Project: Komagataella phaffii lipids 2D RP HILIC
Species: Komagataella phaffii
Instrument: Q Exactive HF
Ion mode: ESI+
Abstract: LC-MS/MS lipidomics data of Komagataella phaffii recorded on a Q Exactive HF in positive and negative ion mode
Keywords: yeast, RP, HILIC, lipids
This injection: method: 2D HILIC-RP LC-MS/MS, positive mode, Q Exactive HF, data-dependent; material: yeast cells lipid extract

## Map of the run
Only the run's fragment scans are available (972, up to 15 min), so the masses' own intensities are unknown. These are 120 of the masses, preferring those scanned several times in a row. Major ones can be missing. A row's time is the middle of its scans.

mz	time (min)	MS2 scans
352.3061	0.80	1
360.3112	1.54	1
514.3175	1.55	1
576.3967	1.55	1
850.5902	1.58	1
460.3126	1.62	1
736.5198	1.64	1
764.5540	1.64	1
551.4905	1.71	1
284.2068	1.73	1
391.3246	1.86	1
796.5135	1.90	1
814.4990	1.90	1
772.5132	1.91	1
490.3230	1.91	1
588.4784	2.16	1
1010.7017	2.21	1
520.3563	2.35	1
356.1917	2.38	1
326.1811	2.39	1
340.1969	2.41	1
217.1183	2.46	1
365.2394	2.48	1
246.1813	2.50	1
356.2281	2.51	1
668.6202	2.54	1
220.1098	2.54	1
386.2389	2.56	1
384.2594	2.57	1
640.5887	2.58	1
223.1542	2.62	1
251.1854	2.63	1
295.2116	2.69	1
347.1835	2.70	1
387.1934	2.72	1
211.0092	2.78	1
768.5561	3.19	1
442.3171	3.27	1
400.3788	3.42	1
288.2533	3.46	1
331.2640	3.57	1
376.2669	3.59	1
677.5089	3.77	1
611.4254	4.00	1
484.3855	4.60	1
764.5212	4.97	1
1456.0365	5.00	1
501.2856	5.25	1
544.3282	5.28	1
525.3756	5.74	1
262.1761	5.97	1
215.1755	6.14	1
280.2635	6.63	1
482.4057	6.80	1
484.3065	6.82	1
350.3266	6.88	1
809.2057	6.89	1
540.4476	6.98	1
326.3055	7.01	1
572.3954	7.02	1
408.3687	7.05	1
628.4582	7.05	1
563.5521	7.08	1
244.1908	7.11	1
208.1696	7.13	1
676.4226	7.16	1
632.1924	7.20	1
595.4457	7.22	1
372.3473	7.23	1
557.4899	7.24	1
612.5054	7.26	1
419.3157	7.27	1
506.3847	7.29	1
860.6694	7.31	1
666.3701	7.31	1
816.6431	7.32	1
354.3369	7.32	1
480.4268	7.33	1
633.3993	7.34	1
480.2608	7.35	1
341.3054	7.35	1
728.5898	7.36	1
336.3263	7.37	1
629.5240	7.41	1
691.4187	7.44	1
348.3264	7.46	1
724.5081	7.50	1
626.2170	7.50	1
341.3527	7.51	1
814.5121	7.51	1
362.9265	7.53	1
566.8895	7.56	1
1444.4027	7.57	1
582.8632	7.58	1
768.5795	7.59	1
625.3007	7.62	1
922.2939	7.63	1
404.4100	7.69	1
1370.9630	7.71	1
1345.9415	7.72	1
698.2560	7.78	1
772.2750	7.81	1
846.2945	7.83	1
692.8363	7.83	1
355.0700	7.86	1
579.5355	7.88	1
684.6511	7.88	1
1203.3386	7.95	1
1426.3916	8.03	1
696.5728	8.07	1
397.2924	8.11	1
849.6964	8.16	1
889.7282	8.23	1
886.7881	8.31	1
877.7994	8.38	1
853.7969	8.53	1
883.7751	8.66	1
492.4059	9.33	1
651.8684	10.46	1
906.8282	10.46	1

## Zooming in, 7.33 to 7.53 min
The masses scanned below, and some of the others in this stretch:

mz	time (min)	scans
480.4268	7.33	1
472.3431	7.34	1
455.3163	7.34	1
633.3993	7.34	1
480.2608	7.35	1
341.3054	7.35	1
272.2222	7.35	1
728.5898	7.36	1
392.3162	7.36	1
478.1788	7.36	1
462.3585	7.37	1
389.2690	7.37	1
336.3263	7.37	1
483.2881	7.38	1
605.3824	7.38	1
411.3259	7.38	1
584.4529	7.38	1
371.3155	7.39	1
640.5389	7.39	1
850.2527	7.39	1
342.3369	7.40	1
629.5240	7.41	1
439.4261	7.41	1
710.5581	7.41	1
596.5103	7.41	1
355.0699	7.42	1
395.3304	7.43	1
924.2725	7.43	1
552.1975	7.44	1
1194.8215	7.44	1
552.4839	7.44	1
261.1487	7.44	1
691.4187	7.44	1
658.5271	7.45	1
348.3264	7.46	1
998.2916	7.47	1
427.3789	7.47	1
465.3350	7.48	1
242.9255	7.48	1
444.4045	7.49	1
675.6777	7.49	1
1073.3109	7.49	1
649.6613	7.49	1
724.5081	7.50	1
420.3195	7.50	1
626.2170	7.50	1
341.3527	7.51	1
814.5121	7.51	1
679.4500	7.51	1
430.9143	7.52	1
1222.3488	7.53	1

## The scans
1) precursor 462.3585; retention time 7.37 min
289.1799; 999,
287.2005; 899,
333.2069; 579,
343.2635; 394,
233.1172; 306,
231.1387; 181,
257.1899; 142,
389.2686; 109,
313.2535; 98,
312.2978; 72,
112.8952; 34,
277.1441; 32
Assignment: C28H48NO4+; most likely C28H44O4 as [M+NH4]+. No structure assigned. Likely class: Benzene and substituted derivatives.
Annotated peaks: 231.1387 C15H19O2+ | 233.1172 C14H17O3+ | 257.1899 C18H25O+ | 287.2005 C19H27O2+ loss of C9H21NO2 | 289.1799 C18H25O3+ loss of C10H23NO | 313.2535 C22H33O+ loss of C6H15NO3 | 333.2069 C20H29O4+ loss of C8H19N | 343.2635 C23H35O2+ loss of C5H13NO2 | 389.2686 C24H37O4+ loss of C4H11N

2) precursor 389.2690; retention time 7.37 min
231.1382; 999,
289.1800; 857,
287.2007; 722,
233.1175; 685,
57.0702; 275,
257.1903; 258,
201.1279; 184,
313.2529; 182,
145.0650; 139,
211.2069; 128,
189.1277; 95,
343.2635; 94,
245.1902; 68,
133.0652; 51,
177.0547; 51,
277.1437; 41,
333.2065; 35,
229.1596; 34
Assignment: Composition C24H37O4+; not identified further.
Annotated peaks: 57.0702 C4H9+ | 133.0652 C9H9O+ | 145.0650 C10H9O+ | 177.0547 C10H9O3+ | 189.1277 C13H17O+ | 201.1279 C14H17O+ loss of C10H20O3 | 211.2069 C14H27O+ loss of C10H10O3 | 231.1382 C15H19O2+ loss of C9H18O2 | 233.1175 C14H17O3+ loss of C10H20O | 245.1902 C17H25O+ loss of C7H12O3 | 257.1903 C18H25O+ loss of C6H12O3 | 277.1437 C16H21O4+ loss of C8H16 | 287.2007 C19H27O2+ loss of C5H10O2 | 289.1800 C18H25O3+ loss of C6H12O | 313.2529 C22H33O+ loss of C2H4O3 | 343.2635 C23H35O2+ loss of CH2O2

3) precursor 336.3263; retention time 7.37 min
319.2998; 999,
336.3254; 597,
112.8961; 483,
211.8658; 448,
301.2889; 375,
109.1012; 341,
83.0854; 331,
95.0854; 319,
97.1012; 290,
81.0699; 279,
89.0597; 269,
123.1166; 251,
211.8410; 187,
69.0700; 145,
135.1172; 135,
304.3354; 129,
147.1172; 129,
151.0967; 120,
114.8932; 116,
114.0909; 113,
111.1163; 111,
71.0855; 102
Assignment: A weak lead: FA 22:2 amide, C22H41NO, [M+H]+.
Annotated peaks: 69.0700 C5H9+ | 71.0855 C5H11+ | 81.0699 C6H9+ | 83.0854 C6H11+ | 95.0854 C7H11+ | 97.1012 C7H13+ | 109.1012 C8H13+ | 111.1163 C8H15+ | 114.0909 C6H12NO+ | 123.1166 C9H15+ | 135.1172 C10H15+ | 147.1172 C11H15+ | 301.2889 C22H37+ loss of H2O + NH3 | 319.2998 C22H39O+ loss of NH3 | 336.3254 C22H42NO+ (precursor)

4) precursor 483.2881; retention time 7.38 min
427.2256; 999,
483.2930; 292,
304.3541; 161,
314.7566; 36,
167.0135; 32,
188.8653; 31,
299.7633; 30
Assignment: Comes out with scan 1, and together they fit one molecule, C28H44O4, as [M+NH4]+ there and [M+K]+ here. The ion is then C28H44KO4+.
Annotated peaks: 427.2256 C24H36KO4+ loss of C4H8 | 483.2930 C28H44KO4+ (precursor)

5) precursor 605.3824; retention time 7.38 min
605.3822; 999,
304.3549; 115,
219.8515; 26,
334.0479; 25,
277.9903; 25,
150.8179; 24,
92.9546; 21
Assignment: Tentative composition C33H58KO7+. This ion alone may not settle the call.

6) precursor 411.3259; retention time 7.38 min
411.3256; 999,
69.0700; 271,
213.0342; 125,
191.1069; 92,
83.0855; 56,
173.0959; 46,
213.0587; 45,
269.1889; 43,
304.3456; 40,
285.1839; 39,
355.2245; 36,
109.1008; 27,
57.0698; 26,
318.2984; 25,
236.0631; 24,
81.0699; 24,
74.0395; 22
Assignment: Tentative composition C28H43O2+.
Annotated peaks: 57.0698 C4H9+ | 69.0700 C5H9+ | 81.0699 C6H9+ | 83.0855 C6H11+ | 109.1008 C8H13+ | 173.0959 C12H13O+ | 191.1069 C12H15O2+ | 269.1889 C19H25O+ loss of C9H18O | 285.1839 C19H25O2+ loss of C9H18 | 411.3256 C28H43O2+ (precursor)
Chance of each structure for C28H44O3 [M+H-H2O]+: 11% C=C(CCC(C)C1CCC2C3C(=O)C=C4CC(O)CCC4(CO)C3CCC12C)C(C)C | 89% other

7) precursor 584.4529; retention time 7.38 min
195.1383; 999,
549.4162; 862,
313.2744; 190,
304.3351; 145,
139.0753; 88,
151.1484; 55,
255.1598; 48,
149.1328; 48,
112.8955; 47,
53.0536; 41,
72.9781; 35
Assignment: C33H62NO7+; most likely C33H58O7 as [M+NH4]+. No structure assigned.
Annotated peaks: 139.0753 C8H11O2+ | 149.1328 C11H17+ | 151.1484 C11H19+ | 195.1383 C12H19O2+ | 255.1598 C14H23O4+ | 313.2744 C19H37O3+ | 549.4162 C33H57O6+ loss of H2O + NH3

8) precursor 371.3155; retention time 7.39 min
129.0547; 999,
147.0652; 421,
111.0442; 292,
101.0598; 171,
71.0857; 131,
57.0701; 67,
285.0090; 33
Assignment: Level 2: Di(2-ethylhexyl) adipate | C22H42O4 | [M+H]+ | CCCCC(CC)COC(=O)CCCCC(=O)OCC(CC)CCCC. Compound class: Lipids and lipid-like molecules > Fatty Acyls.
Annotated peaks: 57.0701 C4H9+ (piece *CCCC) | 71.0857 C5H11+ | 101.0598 C5H9O2+ | 111.0442 C6H7O2+ | 129.0547 C6H9O3+ | 147.0652 C6H11O4+

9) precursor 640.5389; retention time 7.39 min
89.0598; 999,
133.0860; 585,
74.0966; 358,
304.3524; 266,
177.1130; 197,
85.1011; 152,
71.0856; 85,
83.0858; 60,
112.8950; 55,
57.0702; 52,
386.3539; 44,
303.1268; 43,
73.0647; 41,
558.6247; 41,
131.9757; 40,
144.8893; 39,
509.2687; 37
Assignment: Composition C34H74NO9+; not identified further. Likely class: Organooxygen compounds.
Annotated peaks: 57.0702 C4H9+ | 71.0856 C5H11+ | 73.0647 C4H9O+ | 83.0858 C6H11+ | 85.1011 C6H13+

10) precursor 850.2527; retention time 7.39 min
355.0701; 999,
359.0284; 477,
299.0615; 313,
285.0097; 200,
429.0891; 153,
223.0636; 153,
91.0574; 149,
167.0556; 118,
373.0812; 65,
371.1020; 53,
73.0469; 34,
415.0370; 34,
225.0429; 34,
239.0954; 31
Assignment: Reads as siloxane background ion.

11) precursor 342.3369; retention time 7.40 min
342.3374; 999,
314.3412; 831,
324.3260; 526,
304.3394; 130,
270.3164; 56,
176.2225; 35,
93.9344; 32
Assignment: C21H44NO2+; most likely C21H43NO2 as [M+H]+. No structure assigned.
Annotated peaks: 270.3164 C18H40N+ loss of C3H4O2 | 314.3412 C20H44NO+ loss of CO | 324.3260 C21H42NO+ loss of H2O | 342.3374 C21H44NO2+ (precursor)

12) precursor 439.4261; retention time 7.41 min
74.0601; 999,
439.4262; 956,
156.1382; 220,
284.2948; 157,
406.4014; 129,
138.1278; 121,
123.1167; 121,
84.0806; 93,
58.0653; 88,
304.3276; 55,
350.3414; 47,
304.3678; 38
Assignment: [M+H]+ of C27H54N2O2; a weak lead is CCCCCCCCCCCCCCCCCC(=O)NC1CC(C)(C)N(O)C(C)(C)C1 or something close to it.
Annotated peaks: 58.0653 C3H8N+ | 74.0601 C3H8NO+ | 84.0806 C5H10N+ | 123.1167 C9H15+ | 138.1278 C9H16N+ | 156.1382 C9H18NO+ | 284.2948 C18H38NO+ loss of C9H17NO | 350.3414 C23H44NO+ loss of C4H11NO | 439.4262 C27H55N2O2+ (precursor)
Chance of each structure for C27H54N2O2 [M+H]+: 41% CCCCCCCCCCCCCCCCCC(=O)NC1CC(C)(C)N(O)C(C)(C)C1 | 59% other

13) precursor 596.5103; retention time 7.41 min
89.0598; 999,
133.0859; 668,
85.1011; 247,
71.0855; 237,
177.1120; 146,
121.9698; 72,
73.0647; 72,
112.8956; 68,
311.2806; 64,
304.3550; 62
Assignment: C32H70NO8+; most likely C32H66O8 as [M+NH4]+. No structure assigned. Likely class: Organooxygen compounds.
Annotated peaks: 71.0855 C5H11+ | 73.0647 C4H9O+ | 85.1011 C6H13+
Chance of each structure for C32H66O8 [M+NH4]+: 49% CCCCCCCCCCCCCCCCCCOCCOCCOCCOCCOCCOCCOCCO | 51% other

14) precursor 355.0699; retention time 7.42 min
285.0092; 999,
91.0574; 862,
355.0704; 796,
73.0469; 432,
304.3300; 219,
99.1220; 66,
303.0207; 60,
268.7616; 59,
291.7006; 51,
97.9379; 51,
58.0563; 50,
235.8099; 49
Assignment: Reads as siloxane background ion.

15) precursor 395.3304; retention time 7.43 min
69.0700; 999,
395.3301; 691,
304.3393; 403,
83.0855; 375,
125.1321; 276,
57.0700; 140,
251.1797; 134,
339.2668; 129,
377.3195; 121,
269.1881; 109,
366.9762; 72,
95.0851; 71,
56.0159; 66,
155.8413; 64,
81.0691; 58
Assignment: C28H43O+; most likely C28H42O as [M+H]+. No structure assigned. Likely class: Steroids and steroid derivatives.
Annotated peaks: 57.0700 C4H9+ | 69.0700 C5H9+ | 81.0691 C6H9+ | 83.0855 C6H11+ | 95.0851 C7H11+ | 125.1321 C9H17+ | 251.1797 C19H23+ loss of C9H20O | 339.2668 C24H35O+ loss of C4H8 | 377.3195 C28H41+ loss of H2O | 395.3301 C28H43O+ (precursor)
Chance of each structure: 33% CC(C)C(C)C=CC(C)C1CC=C2C3=C(CCC21C)C1(C)CCC(O)CC1=CC3 as [M+H]+ | 14% Cerevisterol, CC(C)C(C)C=CC(C)C1CCC2C3=CC(O)C4(O)CC(O)CCC4(C)C3CCC21C as [M+H-2H2O]+ | 53% other

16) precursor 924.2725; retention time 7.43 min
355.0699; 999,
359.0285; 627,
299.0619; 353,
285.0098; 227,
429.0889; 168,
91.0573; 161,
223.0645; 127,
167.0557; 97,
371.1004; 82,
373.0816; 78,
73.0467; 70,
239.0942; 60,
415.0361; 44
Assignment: Reads as siloxane background ion.

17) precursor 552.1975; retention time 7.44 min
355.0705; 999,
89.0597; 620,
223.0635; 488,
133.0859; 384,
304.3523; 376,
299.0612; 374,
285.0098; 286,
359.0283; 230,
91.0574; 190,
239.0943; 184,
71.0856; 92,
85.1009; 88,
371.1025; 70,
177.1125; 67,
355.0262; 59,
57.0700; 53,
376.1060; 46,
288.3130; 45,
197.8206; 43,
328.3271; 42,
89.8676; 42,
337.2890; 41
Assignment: Reads as siloxane background ion.

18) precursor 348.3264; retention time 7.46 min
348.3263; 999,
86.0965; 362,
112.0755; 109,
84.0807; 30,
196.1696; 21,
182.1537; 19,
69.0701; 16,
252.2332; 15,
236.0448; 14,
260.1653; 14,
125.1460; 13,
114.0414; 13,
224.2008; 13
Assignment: Composition C23H42NO+; not identified further. Likely class: Piperidines.
Annotated peaks: 69.0701 C5H9+ | 84.0807 C5H10N+ | 86.0965 C5H12N+ | 112.0755 C6H10NO+ | 182.1537 C11H20NO+ loss of C12H22 | 196.1696 C12H22NO+ loss of C11H20 | 252.2332 C16H30NO+ loss of C7H12 | 348.3263 C23H42NO+ (precursor)

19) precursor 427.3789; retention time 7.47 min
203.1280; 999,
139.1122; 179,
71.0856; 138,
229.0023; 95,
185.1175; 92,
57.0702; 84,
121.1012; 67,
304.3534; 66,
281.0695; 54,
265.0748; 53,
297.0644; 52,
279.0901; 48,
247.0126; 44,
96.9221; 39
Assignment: C26H51O4+; most likely C26H50O4 as [M+H]+. No structure assigned. Likely class: Fatty Acyls.
Annotated peaks: 57.0702 C4H9+ | 71.0856 C5H11+ | 121.1012 C9H13+ | 139.1122 C9H15O+ | 185.1175 C10H17O3+ | 203.1280 C10H19O4+
Chance of each structure for C26H50O4 [M+H]+: 23% Dioctyl sebacate, CCCCCCCCOC(=O)CCCCCCCCC(=O)OCCCCCCCC | 17% bis (2ethylhexyl) sebacate, CCCCC(CC)COC(=O)CCCCCCCCC(=O)OCC(CC)CCCC | 6% bis(2,2,4-trimethylpentyl) decanedioate, CC(C)CC(C)(C)COC(=O)CCCCCCCCC(=O)OCC(C)(C)CC(C)C | 5% bis(6-methylheptyl) decanedioate, CC(C)CCCCCOC(=O)CCCCCCCCC(=O)OCCCCCC(C)C | 3% bis(2-propylpentyl) decanedioate, CCCC(CCC)COC(=O)CCCCCCCCC(=O)OCC(CCC)CCC | 46% other

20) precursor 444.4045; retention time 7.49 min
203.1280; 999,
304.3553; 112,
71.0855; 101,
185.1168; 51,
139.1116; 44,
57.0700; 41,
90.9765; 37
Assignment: Comes out with scan 19, and together they fit one molecule, C26H50O4, as [M+H]+ there and [M+NH4]+ here. The ion is then C26H54NO4+.
Annotated peaks: 57.0700 C4H9+ | 71.0855 C5H11+ | 139.1116 C9H15O+ | 185.1168 C10H17O3+ | 203.1280 C10H19O4+
Chance of each structure for C26H50O4 [M+NH4]+: 13% Dioctyl sebacate, CCCCCCCCOC(=O)CCCCCCCCC(=O)OCCCCCCCC | 7% bis(2,2,4-trimethylpentyl) decanedioate, CC(C)CC(C)(C)COC(=O)CCCCCCCCC(=O)OCC(C)(C)CC(C)C | 6% bis(6-methylheptyl) decanedioate, CC(C)CCCCCOC(=O)CCCCCCCCC(=O)OCCCCCC(C)C | 6% bis (2ethylhexyl) sebacate, CCCCC(CC)COC(=O)CCCCCCCCC(=O)OCC(CC)CCCC | 3% bis(2-propylpentyl) decanedioate, CCCC(CCC)COC(=O)CCCCCCCCC(=O)OCC(CCC)CCC | 65% other

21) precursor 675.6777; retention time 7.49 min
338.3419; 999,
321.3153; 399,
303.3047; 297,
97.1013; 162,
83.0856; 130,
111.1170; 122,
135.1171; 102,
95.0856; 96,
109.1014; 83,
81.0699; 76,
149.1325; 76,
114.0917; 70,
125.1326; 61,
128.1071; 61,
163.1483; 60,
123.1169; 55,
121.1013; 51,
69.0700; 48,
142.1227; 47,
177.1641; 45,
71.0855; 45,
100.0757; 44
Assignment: Composition C44H87N2O2+; not identified further. Likely class: Fatty Acyls.
Annotated peaks: 69.0700 C5H9+ | 71.0855 C5H11+ | 81.0699 C6H9+ | 83.0856 C6H11+ | 95.0856 C7H11+ | 97.1013 C7H13+ | 100.0757 C5H10NO+ | 109.1014 C8H13+ | 111.1170 C8H15+ | 114.0917 C6H12NO+ | 121.1013 C9H13+ | 123.1169 C9H15+ | 125.1326 C9H17+ | 128.1071 C7H14NO+ | 135.1171 C10H15+ | 142.1227 C8H16NO+ | 149.1325 C11H17+ | 163.1483 C12H19+ | 177.1641 C13H21+ | 303.3047 C22H39+ | 321.3153 C22H41O+ | 338.3419 C22H44NO+

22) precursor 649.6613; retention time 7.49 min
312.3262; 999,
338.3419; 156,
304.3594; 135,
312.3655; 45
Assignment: Composition C42H85N2O2+; not identified further. Likely class: Fatty Acyls.
Annotated peaks: 312.3262 C20H42NO+ | 338.3419 C22H44NO+

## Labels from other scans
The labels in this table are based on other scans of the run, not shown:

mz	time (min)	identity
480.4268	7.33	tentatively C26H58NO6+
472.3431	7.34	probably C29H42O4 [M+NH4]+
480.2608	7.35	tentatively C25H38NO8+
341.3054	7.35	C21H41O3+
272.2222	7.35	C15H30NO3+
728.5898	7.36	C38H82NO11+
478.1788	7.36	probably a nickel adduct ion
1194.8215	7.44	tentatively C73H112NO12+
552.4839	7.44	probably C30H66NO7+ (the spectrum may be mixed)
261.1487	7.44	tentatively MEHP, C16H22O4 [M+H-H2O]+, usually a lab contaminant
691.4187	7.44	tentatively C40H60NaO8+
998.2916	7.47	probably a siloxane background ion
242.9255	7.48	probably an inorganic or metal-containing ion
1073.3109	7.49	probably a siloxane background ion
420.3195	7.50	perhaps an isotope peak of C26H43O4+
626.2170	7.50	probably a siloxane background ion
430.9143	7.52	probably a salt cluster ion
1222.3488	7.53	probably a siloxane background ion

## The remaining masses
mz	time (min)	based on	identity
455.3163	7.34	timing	probably [M+H]+ of the molecule that gives 472.3431 (C29H42O4)
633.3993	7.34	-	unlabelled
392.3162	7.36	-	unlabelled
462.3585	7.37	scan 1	probably C28H44O4 [M+NH4]+
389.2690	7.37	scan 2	C24H37O4+
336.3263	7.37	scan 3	tentatively FA 22:2 amide, C22H41NO [M+H]+, usually a lab contaminant
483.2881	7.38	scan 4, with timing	probably [M+K]+ of the molecule that gives 462.3585 (C28H44O4)
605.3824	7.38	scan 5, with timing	probably [M+K]+ of the molecule that gives 584.4529 (C33H58O7)
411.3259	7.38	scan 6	tentatively C28H43O2+
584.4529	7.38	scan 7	probably C33H58O7 [M+NH4]+
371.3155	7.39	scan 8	putatively Di(2-ethylhexyl) adipate, C22H42O4 [M+H]+, usually a lab contaminant
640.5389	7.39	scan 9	C34H74NO9+
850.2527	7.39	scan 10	probably a siloxane background ion
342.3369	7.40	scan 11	probably C21H43NO2 [M+H]+
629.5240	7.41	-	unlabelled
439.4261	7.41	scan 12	tentatively CCCCCCCCCCCCCCCCCC(=O)NC1CC(C)(C)N(O)C(C)(C)C1 or an isomer, C27H54N2O2 [M+H]+, usually a lab contaminant
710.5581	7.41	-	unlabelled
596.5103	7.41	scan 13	probably C32H66O8 [M+NH4]+
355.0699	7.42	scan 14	probably a siloxane background ion
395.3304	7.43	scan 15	probably C28H42O [M+H]+
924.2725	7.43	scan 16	probably a siloxane background ion
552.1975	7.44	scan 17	probably a siloxane background ion
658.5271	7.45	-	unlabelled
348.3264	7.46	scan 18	C23H42NO+
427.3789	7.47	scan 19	probably C26H50O4 [M+H]+
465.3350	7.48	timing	probably [M+K]+ of the molecule that gives 427.3789 (C26H50O4)
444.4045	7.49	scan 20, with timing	probably [M+NH4]+ of the molecule that gives 427.3789 (C26H50O4)
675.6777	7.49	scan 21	C44H87N2O2+
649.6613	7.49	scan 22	C42H85N2O2+
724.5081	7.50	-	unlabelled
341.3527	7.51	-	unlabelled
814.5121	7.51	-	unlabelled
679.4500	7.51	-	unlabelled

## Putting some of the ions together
- At 7.34 min, 2 masses probably come from one molecule, C29H42O4: 472.3431 [M+NH4]+ and 455.3163 [M+H]+.
- At 7.37 min, 2 masses probably come from one molecule, C28H44O4: 462.3585 [M+NH4]+ and 483.2881 [M+K]+.
- At 7.38 min, 2 masses probably come from one molecule, C33H58O7: 584.4529 [M+NH4]+ and 605.3824 [M+K]+.
- At 7.47 min, 3 masses probably come from one molecule, C26H50O4: 427.3789 [M+H]+, 444.4045 [M+NH4]+ and 465.3350 [M+K]+.